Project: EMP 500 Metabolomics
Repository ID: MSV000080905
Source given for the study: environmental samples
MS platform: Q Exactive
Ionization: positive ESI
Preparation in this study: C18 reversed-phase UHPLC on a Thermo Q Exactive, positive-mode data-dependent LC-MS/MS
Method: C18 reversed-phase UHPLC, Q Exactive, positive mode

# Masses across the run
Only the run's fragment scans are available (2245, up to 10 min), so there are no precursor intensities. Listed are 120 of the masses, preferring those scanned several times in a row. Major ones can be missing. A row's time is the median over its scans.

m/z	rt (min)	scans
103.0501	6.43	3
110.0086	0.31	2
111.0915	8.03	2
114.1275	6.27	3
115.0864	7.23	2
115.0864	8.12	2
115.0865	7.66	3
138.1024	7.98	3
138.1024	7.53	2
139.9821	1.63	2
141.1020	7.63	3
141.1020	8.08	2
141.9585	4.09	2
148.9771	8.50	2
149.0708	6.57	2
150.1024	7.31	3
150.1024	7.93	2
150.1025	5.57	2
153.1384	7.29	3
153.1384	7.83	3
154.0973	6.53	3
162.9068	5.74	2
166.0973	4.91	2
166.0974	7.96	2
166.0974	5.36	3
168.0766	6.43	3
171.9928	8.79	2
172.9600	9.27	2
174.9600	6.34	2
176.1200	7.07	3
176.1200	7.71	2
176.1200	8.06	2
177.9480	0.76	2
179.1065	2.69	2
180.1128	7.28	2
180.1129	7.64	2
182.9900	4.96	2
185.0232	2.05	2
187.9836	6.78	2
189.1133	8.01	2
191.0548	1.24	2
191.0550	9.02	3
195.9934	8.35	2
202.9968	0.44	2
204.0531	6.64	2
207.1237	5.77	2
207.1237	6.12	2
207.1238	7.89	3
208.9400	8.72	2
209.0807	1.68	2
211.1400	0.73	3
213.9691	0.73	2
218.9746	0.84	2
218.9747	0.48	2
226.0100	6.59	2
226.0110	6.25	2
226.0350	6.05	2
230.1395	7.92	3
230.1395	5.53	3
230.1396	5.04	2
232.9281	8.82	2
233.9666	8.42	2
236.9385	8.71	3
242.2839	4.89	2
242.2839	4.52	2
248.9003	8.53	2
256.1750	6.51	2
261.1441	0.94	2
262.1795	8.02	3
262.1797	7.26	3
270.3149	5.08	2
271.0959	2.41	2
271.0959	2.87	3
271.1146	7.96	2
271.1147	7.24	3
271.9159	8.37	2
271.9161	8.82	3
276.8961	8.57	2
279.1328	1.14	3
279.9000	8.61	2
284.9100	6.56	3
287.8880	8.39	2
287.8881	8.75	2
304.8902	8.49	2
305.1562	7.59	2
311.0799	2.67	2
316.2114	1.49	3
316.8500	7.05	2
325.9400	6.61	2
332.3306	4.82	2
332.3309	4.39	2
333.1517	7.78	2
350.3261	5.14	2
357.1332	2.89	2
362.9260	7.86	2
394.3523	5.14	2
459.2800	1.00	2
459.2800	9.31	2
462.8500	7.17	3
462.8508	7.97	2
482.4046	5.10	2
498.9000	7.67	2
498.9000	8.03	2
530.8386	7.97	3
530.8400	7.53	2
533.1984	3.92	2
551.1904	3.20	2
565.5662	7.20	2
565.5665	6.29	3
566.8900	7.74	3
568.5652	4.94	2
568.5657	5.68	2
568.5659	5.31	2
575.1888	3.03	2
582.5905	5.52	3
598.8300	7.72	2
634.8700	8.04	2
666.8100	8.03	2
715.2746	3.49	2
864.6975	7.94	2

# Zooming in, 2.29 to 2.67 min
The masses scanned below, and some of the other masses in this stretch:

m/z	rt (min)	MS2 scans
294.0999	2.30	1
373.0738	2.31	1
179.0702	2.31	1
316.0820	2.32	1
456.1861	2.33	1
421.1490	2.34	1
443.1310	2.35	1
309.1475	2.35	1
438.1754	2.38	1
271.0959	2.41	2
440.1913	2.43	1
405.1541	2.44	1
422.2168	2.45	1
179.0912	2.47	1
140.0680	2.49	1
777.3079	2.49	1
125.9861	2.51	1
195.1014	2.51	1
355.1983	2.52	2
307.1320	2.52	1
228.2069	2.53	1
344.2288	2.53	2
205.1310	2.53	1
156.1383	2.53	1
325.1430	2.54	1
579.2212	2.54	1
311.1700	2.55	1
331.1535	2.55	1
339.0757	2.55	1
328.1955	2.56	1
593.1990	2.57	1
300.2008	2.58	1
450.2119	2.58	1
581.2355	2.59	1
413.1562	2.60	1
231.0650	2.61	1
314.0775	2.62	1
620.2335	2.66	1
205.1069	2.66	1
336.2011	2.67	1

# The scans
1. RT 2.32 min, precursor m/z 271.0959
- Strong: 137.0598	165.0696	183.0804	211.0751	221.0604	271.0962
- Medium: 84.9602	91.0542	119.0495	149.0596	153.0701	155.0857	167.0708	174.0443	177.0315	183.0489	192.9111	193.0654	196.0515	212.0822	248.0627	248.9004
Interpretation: [M+H]+ of C16H14O4; a weak lead is COc1cc(C=Cc2ccc(O)c(C=O)c2)ccc1O or something close to it. (p = 0.50).
Chance of each structure for C16H14O4 [M+H]+:
- COc1cc(C=Cc2ccc(O)c(C=O)c2)ccc1O, p=0.34
- COc1cc(C=Cc2ccc(O)cc2)cc(C=O)c1O (in silico), p=0.03
- none of these, p=0.63
Peaks:
- 271.0962 = C16H15O4+ (precursor)
- 221.0604 = C15H9O2+
- 212.0822 = C14H12O2+•
- 211.0751 = C14H11O2+ (loss of C2H4O2)
- 193.0654 = C14H9O+ (loss of C2H6O3)
- 183.0804 = C13H11O+ (loss of C3H4O3)
- 167.0708 = C9H11O3+
- 165.0696 = C13H9+
- 155.0857 = C12H11+
- 153.0701 = C12H9+
- 149.0596 = C9H9O2+
- 137.0598 = C8H9O2+
- 119.0495 = C8H7O+
- 91.0542 = C7H7+

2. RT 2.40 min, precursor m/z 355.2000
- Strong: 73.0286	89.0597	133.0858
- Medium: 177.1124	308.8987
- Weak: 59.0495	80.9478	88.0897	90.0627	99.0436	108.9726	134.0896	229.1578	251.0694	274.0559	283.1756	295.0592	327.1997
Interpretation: Tentative composition C21H27N2O3+. A better scan would help confirm this. (p = 0.69).
Peaks:
- 73.0286 = C3H5O2+

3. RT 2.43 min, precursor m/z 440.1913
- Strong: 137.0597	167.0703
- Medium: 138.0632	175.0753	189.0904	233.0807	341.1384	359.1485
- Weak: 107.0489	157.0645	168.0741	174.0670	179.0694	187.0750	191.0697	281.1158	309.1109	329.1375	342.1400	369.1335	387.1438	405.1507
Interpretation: Tentative composition C21H30NO9+. (p = 0.74).
Peaks:
- 387.1438 = C21H23O7+ (loss of 2 H2O + NH3)
- 359.1485 = C20H23O6+
- 341.1384 = C20H21O5+
- 233.0807 = C13H13O4+
- 189.0904 = C12H13O2+
- 187.0750 = C12H11O2+
- 175.0753 = C11H11O2+
- 167.0703 = C9H11O3+
- 137.0597 = C8H9O2+

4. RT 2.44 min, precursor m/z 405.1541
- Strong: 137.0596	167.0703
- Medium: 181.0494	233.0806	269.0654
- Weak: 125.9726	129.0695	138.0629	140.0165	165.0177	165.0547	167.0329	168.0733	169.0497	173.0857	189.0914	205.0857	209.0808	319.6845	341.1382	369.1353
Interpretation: Ion C21H25O8+, likely [M+H]+ of C21H24O8; structure open. (p = 0.97). Likely class: Furanoid lignans.
Peaks:
- 269.0654 = C12H13O7+
- 233.0806 = C13H13O4+
- 181.0494 = C9H9O4+
- 167.0703 = C9H11O3+
- 137.0596 = C8H9O2+

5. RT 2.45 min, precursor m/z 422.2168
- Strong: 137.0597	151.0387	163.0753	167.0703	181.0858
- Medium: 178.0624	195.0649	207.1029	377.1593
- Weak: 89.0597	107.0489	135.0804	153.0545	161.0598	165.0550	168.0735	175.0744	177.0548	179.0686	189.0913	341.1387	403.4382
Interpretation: Ion C22H32NO7+, likely [M+NH4]+ of C22H28O7; structure open. (p = 0.97).
Peaks:
- 377.1593 = C20H25O7+ (loss of C2H7N)
- 341.1387 = C20H21O5+
- 195.0649 = C10H11O4+
- 189.0913 = C12H13O2+
- 181.0858 = C10H13O3+
- 175.0744 = C11H11O2+
- 167.0703 = C9H11O3+
- 165.0550 = C9H9O3+
- 163.0753 = C10H11O2+
- 153.0545 = C8H9O3+
- 151.0387 = C8H7O3+
- 137.0597 = C8H9O2+

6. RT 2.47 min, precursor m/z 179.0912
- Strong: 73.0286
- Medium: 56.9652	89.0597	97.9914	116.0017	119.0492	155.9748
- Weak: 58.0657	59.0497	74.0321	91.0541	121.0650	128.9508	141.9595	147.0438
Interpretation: Tentative composition C7H15O5+. (p = 0.63).
Chance of each structure for C7H14O5 [M+H]+:
- 2-[2-(2-hydroxyethoxy)ethoxy]ethyl formate, O=COCCOCCOCCO, p=0.40
- none of these, p=0.60
Peaks:
- 89.0597 = C4H9O2+ (loss of C3H6O3)
- 73.0286 = C3H5O2+

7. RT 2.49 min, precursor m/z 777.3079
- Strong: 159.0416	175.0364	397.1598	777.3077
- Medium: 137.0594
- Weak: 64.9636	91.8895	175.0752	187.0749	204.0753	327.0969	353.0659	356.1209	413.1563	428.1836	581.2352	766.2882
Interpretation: Tentative composition C40H50NaO14+. This ion alone may not settle the call. (p = 0.71).
Peaks:
- 777.3077 = C40H50NaO14+ (precursor)
- 397.1598 = C30H21O+
- 353.0659 = C19H13O7+
- 175.0364 = C8H8NaO3+
- 159.0416 = C8H8NaO2+
- 137.0594 = C8H9O2+

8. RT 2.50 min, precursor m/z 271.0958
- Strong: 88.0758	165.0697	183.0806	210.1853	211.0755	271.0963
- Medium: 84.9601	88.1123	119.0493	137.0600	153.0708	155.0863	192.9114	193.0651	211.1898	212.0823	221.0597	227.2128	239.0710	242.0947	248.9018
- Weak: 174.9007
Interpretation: The ion is C16H15O4+. (p = 1.00).
Peaks:
- 271.0963 = C16H15O4+ (precursor)
- 242.0947 = C15H14O3+•
- 239.0710 = C15H11O3+ (loss of CH4O)
- 221.0597 = C15H9O2+
- 212.0823 = C14H12O2+•
- 211.0755 = C14H11O2+ (loss of C2H4O2)
- 193.0651 = C14H9O+ (loss of C2H6O3)
- 183.0806 = C13H11O+ (loss of C3H4O3)
- 165.0697 = C13H9+
- 155.0863 = C12H11+
- 153.0708 = C12H9+
- 137.0600 = C8H9O2+
- 119.0493 = C8H7O+

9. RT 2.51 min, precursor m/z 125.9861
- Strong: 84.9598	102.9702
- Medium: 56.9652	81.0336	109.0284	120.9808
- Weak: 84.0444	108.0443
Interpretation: Likely calcium adduct ion: CaC3H4NO2+. (p = 0.65)

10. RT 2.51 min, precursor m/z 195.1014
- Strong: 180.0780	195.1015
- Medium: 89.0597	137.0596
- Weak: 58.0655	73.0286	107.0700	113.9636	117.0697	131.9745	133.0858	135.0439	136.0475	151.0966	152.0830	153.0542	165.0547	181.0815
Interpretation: The ion is C11H15O3+. (p = 1.00).
Peaks:
- 195.1015 = C11H15O3+ (precursor)
- 180.0780 = C10H12O3+•
- 165.0547 = C9H9O3+ (loss of C2H6)
- 137.0596 = C8H9O2+ (loss of C3H6O)
- 135.0439 = C8H7O2+ (loss of C3H8O)
- 73.0286 = C3H5O2+

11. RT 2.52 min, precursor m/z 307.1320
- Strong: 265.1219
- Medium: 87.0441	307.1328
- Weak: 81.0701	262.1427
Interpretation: Tentative composition C20H19O3+. (p = 0.76).
Peaks:
- 307.1328 = C20H19O3+ (precursor)
- 265.1219 = C18H17O2+ (loss of C2H2O)
- 87.0441 = C4H7O2+

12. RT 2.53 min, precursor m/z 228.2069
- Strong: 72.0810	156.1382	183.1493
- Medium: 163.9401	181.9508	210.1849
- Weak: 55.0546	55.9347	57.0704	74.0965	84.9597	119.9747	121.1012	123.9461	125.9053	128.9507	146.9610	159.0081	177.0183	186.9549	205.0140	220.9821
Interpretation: Tentative composition C12H26N3O+. (p = 0.58).
Peaks:
- 183.1493 = C10H19N2O+ (loss of C2H7N)
- 156.1382 = C9H18NO+ (loss of C3H8N2)
- 72.0810 = C4H10N+

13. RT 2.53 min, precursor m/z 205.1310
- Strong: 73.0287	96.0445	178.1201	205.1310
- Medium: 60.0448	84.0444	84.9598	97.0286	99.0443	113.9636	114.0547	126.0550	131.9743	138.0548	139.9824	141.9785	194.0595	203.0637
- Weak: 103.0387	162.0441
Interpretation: The ion is C10H18N2NaO+. A better scan would help confirm this. (p = 0.93).
Peaks:
- 205.1310 = C10H18N2NaO+ (precursor)
- 178.1201 = C9H17NNaO+ (loss of HCN)
- 96.0445 = C5H6NO+
- 84.0444 = C4H6NO+
- 60.0448 = C2H6NO+

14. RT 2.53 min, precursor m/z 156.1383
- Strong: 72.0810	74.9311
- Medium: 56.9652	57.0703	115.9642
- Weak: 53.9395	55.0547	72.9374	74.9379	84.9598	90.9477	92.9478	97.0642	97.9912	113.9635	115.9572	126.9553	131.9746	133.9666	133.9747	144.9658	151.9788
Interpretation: The ion is C9H18NO+. (p = 0.99).
Chance of each structure:
- Imagabalin, CCCC(C)CC(N)CC(=O)O as [M+H-H2O]+, p=0.25
- 3-methyl-N-(2-methylprop-2-enyl)butanamide, C=C(C)CNC(=O)CC(C)C as [M+H]+, p=0.05
- none of these, p=0.70
Peaks:
- 72.0810 = C4H10N+ (loss of C5H8O)
- 57.0703 = C4H9+ (loss of C5H9NO)

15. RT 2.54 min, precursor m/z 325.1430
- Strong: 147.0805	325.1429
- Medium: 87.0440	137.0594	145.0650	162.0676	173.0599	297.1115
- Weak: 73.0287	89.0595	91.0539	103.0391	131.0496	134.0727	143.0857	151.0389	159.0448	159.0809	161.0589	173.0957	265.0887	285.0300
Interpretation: The ion is C20H21O4+. (p = 1.00).
Peaks:
- 325.1429 = C20H21O4+ (precursor)
- 297.1115 = C18H17O4+ (loss of C2H4)
- 173.0957 = C12H13O+
- 173.0599 = C11H9O2+
- 162.0676 = C10H10O2+•
- 161.0589 = C10H9O2+
- 159.0809 = C11H11O+
- 151.0389 = C8H7O3+
- 147.0805 = C10H11O+
- 145.0650 = C10H9O+
- 137.0594 = C8H9O2+
- 131.0496 = C9H7O+
- 87.0440 = C4H7O2+
- 73.0287 = C3H5O2+

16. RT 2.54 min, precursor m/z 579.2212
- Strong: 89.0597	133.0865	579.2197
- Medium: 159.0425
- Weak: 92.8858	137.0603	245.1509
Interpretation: Small ions: 137.0603 C8H9O2+, 133.0865 C6H13O3+, 89.0597 C4H9O2+. No confident formula. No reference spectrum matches.

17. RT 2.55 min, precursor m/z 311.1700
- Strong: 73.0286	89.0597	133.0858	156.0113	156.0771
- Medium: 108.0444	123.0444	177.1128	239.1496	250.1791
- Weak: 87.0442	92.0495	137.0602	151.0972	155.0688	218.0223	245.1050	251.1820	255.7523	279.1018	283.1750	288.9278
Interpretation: Ion C13H27O8+, likely [M+H]+ of C13H26O8; structure open. (p = 0.94). Likely class: Carboxylic acids and derivatives.
Chance of each structure for C13H26O8 [M+H]+:
- O=COCCOCCOCCOCCOCCOCCO, p=0.56
- O=C(O)CCOCCOCCOCCOCCOCCO, p=0.03
- none of these, p=0.41
Peaks:
- 283.1750 = C12H27O7+ (loss of CO)
- 239.1496 = C10H23O6+ (loss of C3H4O2)
- 177.1128 = C8H17O4+
- 137.0602 = C8H9O2+
- 133.0858 = C6H13O3+
- 123.0444 = C7H7O2+
- 89.0597 = C4H9O2+
- 87.0442 = C4H7O2+
- 73.0286 = C3H5O2+

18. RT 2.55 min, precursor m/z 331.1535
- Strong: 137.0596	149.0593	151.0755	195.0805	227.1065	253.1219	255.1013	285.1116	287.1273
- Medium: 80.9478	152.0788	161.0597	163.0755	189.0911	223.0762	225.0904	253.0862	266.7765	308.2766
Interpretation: The ion is C19H23O5+. (p = 1.00).
Peaks:
- 287.1273 = C17H19O4+ (loss of C2H4O)
- 285.1116 = C17H17O4+ (loss of C2H6O)
- 255.1013 = C16H15O3+ (loss of C3H8O2)
- 253.1219 = C17H17O2+ (loss of C2H6O3)
- 253.0862 = C16H13O3+
- 227.1065 = C15H15O2+
- 225.0904 = C15H13O2+
- 195.0805 = C14H11O+
- 189.0911 = C12H13O2+
- 163.0755 = C10H11O2+
- 161.0597 = C10H9O2+
- 151.0755 = C9H11O2+
- 149.0593 = C9H9O2+
- 137.0596 = C8H9O2+

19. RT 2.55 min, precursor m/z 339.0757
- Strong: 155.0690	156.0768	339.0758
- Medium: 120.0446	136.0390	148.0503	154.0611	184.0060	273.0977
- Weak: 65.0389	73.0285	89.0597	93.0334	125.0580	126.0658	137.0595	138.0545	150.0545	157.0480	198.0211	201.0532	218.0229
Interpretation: Ion C13H15N4O5S+, likely [M+H]+ of C13H14N4O5S; structure open. (p = 1.00). Likely class: Benzene and substituted derivatives.
Chance of each structure for C13H14N4O5S [M+H]+:
- COc1cc(NS(=O)(=O)c2ccc(NC=O)cc2)nc(OC)n1, p=0.49
- COc1cc(OC)nc(NS(=O)(=O)c2ccc(NC=O)cc2)n1 (in silico), p=0.06
- none of these, p=0.45
Peaks:
- 339.0758 = C13H15N4O5S+ (precursor)
- 273.0977 = C13H13N4O3+ (loss of H2O2S)
- 218.0229 = C6H8N3O4S+
- 198.0211 = C8H8NO3S+
- 184.0060 = C7H6NO3S+
- 156.0768 = C6H10N3O2+
- 155.0690 = C6H9N3O2+•
- 154.0611 = C6H8N3O2+
- 148.0503 = C7H6N3O+
- 138.0545 = C7H8NO2+
- 137.0595 = C8H9O2+
- 136.0390 = C7H6NO2+
- 126.0658 = C5H8N3O+
- 120.0446 = C7H6NO+
- 93.0334 = C6H5O+
- 89.0597 = C4H9O2+
- 73.0285 = C3H5O2+

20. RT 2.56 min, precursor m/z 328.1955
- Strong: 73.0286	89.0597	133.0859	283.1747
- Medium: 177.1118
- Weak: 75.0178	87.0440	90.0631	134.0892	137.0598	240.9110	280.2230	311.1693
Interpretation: Likely O=COCCOCCOCCOCCOCCOCCO (C13H26O8, [M+NH4]+). (p = 0.75). Likely class: Carboxylic acids and derivatives.
Chance of each structure for C13H26O8 [M+NH4]+:
- O=COCCOCCOCCOCCOCCOCCO, p=0.75
- none of these, p=0.25
Peaks:
- 283.1747 = C12H27O7+ (loss of CH3NO)
- 177.1118 = C8H17O4+ from *CCOCCOCCOCCO
- 137.0598 = C8H9O2+
- 133.0859 = C6H13O3+ from *CCOCCOCCO
- 89.0597 = C4H9O2+ from *CCOCCO
- 73.0286 = C3H5O2+

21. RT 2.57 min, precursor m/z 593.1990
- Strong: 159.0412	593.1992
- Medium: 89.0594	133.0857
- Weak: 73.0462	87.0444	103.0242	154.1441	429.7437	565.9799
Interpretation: Ion C30H34NaO11+, likely [M+Na]+ of C30H34O11; structure open. This ion alone may not settle the call. (p = 0.77).
Peaks:
- 593.1992 = C30H34NaO11+ (precursor)
- 159.0412 = C8H8NaO2+
- 133.0857 = C6H13O3+
- 89.0594 = C4H9O2+
- 87.0444 = C4H7O2+

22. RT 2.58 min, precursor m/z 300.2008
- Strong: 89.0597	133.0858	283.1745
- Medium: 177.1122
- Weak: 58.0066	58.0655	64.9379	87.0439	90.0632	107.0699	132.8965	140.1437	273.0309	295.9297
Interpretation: Best structure, with high confidence: Hexaethylene glycol, OCCOCCOCCOCCOCCOCCO (C12H26O7, [M+NH4]+). (p = 0.94). Likely class: Organooxygen compounds.
Chance of each structure for C12H26O7 [M+NH4]+:
- Hexaethylene glycol, OCCOCCOCCOCCOCCOCCO, p=0.94
- none of these, p=0.06
Peaks:
- 283.1745 = C12H27O7+ (loss of NH3)
- 133.0858 = C6H13O3+ from *CCOCCOCCO
- 89.0597 = C4H9O2+ from *CCOCCO

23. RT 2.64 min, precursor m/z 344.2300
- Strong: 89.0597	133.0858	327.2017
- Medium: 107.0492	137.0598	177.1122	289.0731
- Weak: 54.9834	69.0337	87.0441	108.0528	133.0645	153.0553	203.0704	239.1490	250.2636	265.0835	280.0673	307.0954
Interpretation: Best structure, with high confidence: heptaethylene glycol, OCCOCCOCCOCCOCCOCCOCCO (C14H30O8, [M+NH4]+). (p = 0.94). Likely class: Organooxygen compounds.
Chance of each structure for C14H30O8 [M+NH4]+:
- heptaethylene glycol, OCCOCCOCCOCCOCCOCCOCCO, p=0.94
- none of these, p=0.06
Peaks:
- 327.2017 = C14H31O8+ (loss of NH3)
- 177.1122 = C8H17O4+ from *CCOCCOCCOCCO
- 137.0598 = C8H9O2+
- 133.0858 = C6H13O3+ from *CCOCCOCCO
- 107.0492 = C7H7O+
- 89.0597 = C4H9O2+ from *CCOCCO

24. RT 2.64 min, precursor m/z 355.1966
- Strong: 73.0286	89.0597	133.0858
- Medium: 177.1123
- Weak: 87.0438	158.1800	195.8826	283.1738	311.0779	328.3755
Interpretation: Ion C15H31O9+, likely [M+H]+ of C15H30O9; structure open. (p = 0.98). Likely class: Carboxylic acids and derivatives.
Chance of each structure for C15H30O9 [M+H]+:
- O=COCCOCCOCCOCCOCCOCCOCCO (in silico), p=0.22
- none of these, p=0.78
Peaks:
- 283.1738 = C12H27O7+ (loss of C3H4O2)
- 177.1123 = C8H17O4+
- 133.0858 = C6H13O3+
- 89.0597 = C4H9O2+
- 73.0286 = C3H5O2+

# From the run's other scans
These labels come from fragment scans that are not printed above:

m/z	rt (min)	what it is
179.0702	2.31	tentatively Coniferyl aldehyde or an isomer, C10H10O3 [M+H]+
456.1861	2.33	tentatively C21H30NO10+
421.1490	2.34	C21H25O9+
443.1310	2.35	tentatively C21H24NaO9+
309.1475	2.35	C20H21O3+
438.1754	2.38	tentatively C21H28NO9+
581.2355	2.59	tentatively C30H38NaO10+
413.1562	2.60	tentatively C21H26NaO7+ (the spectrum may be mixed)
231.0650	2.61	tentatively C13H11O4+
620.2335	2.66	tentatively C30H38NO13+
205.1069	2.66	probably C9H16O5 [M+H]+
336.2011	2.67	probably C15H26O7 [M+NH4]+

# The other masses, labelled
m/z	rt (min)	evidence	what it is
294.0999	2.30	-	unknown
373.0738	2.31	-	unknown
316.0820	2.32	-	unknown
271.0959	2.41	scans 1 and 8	tentatively COc1cc(C=Cc2ccc(O)c(C=O)c2)ccc1O or an isomer, C16H14O4 [M+H]+
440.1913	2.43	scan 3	tentatively C21H30NO9+
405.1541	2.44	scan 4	probably C21H24O8 [M+H]+
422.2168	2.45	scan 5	probably C22H28O7 [M+NH4]+
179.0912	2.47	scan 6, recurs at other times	tentatively C7H15O5+ (perhaps background, or a peak's tail)
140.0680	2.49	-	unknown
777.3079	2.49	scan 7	tentatively C40H50NaO14+
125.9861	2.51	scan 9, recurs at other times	probably a calcium adduct ion (perhaps background, or a peak's tail)
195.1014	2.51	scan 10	C11H15O3+
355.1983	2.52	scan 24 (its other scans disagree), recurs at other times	probably C15H30O9 [M+H]+ (perhaps background, or a peak's tail)
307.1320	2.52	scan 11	tentatively C20H19O3+
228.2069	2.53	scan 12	tentatively C12H26N3O+
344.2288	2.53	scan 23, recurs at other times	heptaethylene glycol, C14H30O8 [M+NH4]+, usually a lab contaminant (perhaps background, or a peak's tail)
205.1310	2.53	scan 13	probably C10H18N2NaO+
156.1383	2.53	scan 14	C9H18NO+
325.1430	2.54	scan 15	C20H21O4+
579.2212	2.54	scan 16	unknown
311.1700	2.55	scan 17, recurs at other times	probably C13H26O8 [M+H]+ (perhaps background, or a peak's tail)
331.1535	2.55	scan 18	C19H23O5+
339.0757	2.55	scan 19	probably C13H14N4O5S [M+H]+
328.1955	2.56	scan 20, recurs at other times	likely O=COCCOCCOCCOCCOCCOCCO, C13H26O8 [M+NH4]+, usually a lab contaminant (perhaps background, or a peak's tail)
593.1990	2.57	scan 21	probably C30H34O11 [M+Na]+
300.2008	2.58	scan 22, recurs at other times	Hexaethylene glycol, C12H26O7 [M+NH4]+, usually a lab contaminant (perhaps background, or a peak's tail)
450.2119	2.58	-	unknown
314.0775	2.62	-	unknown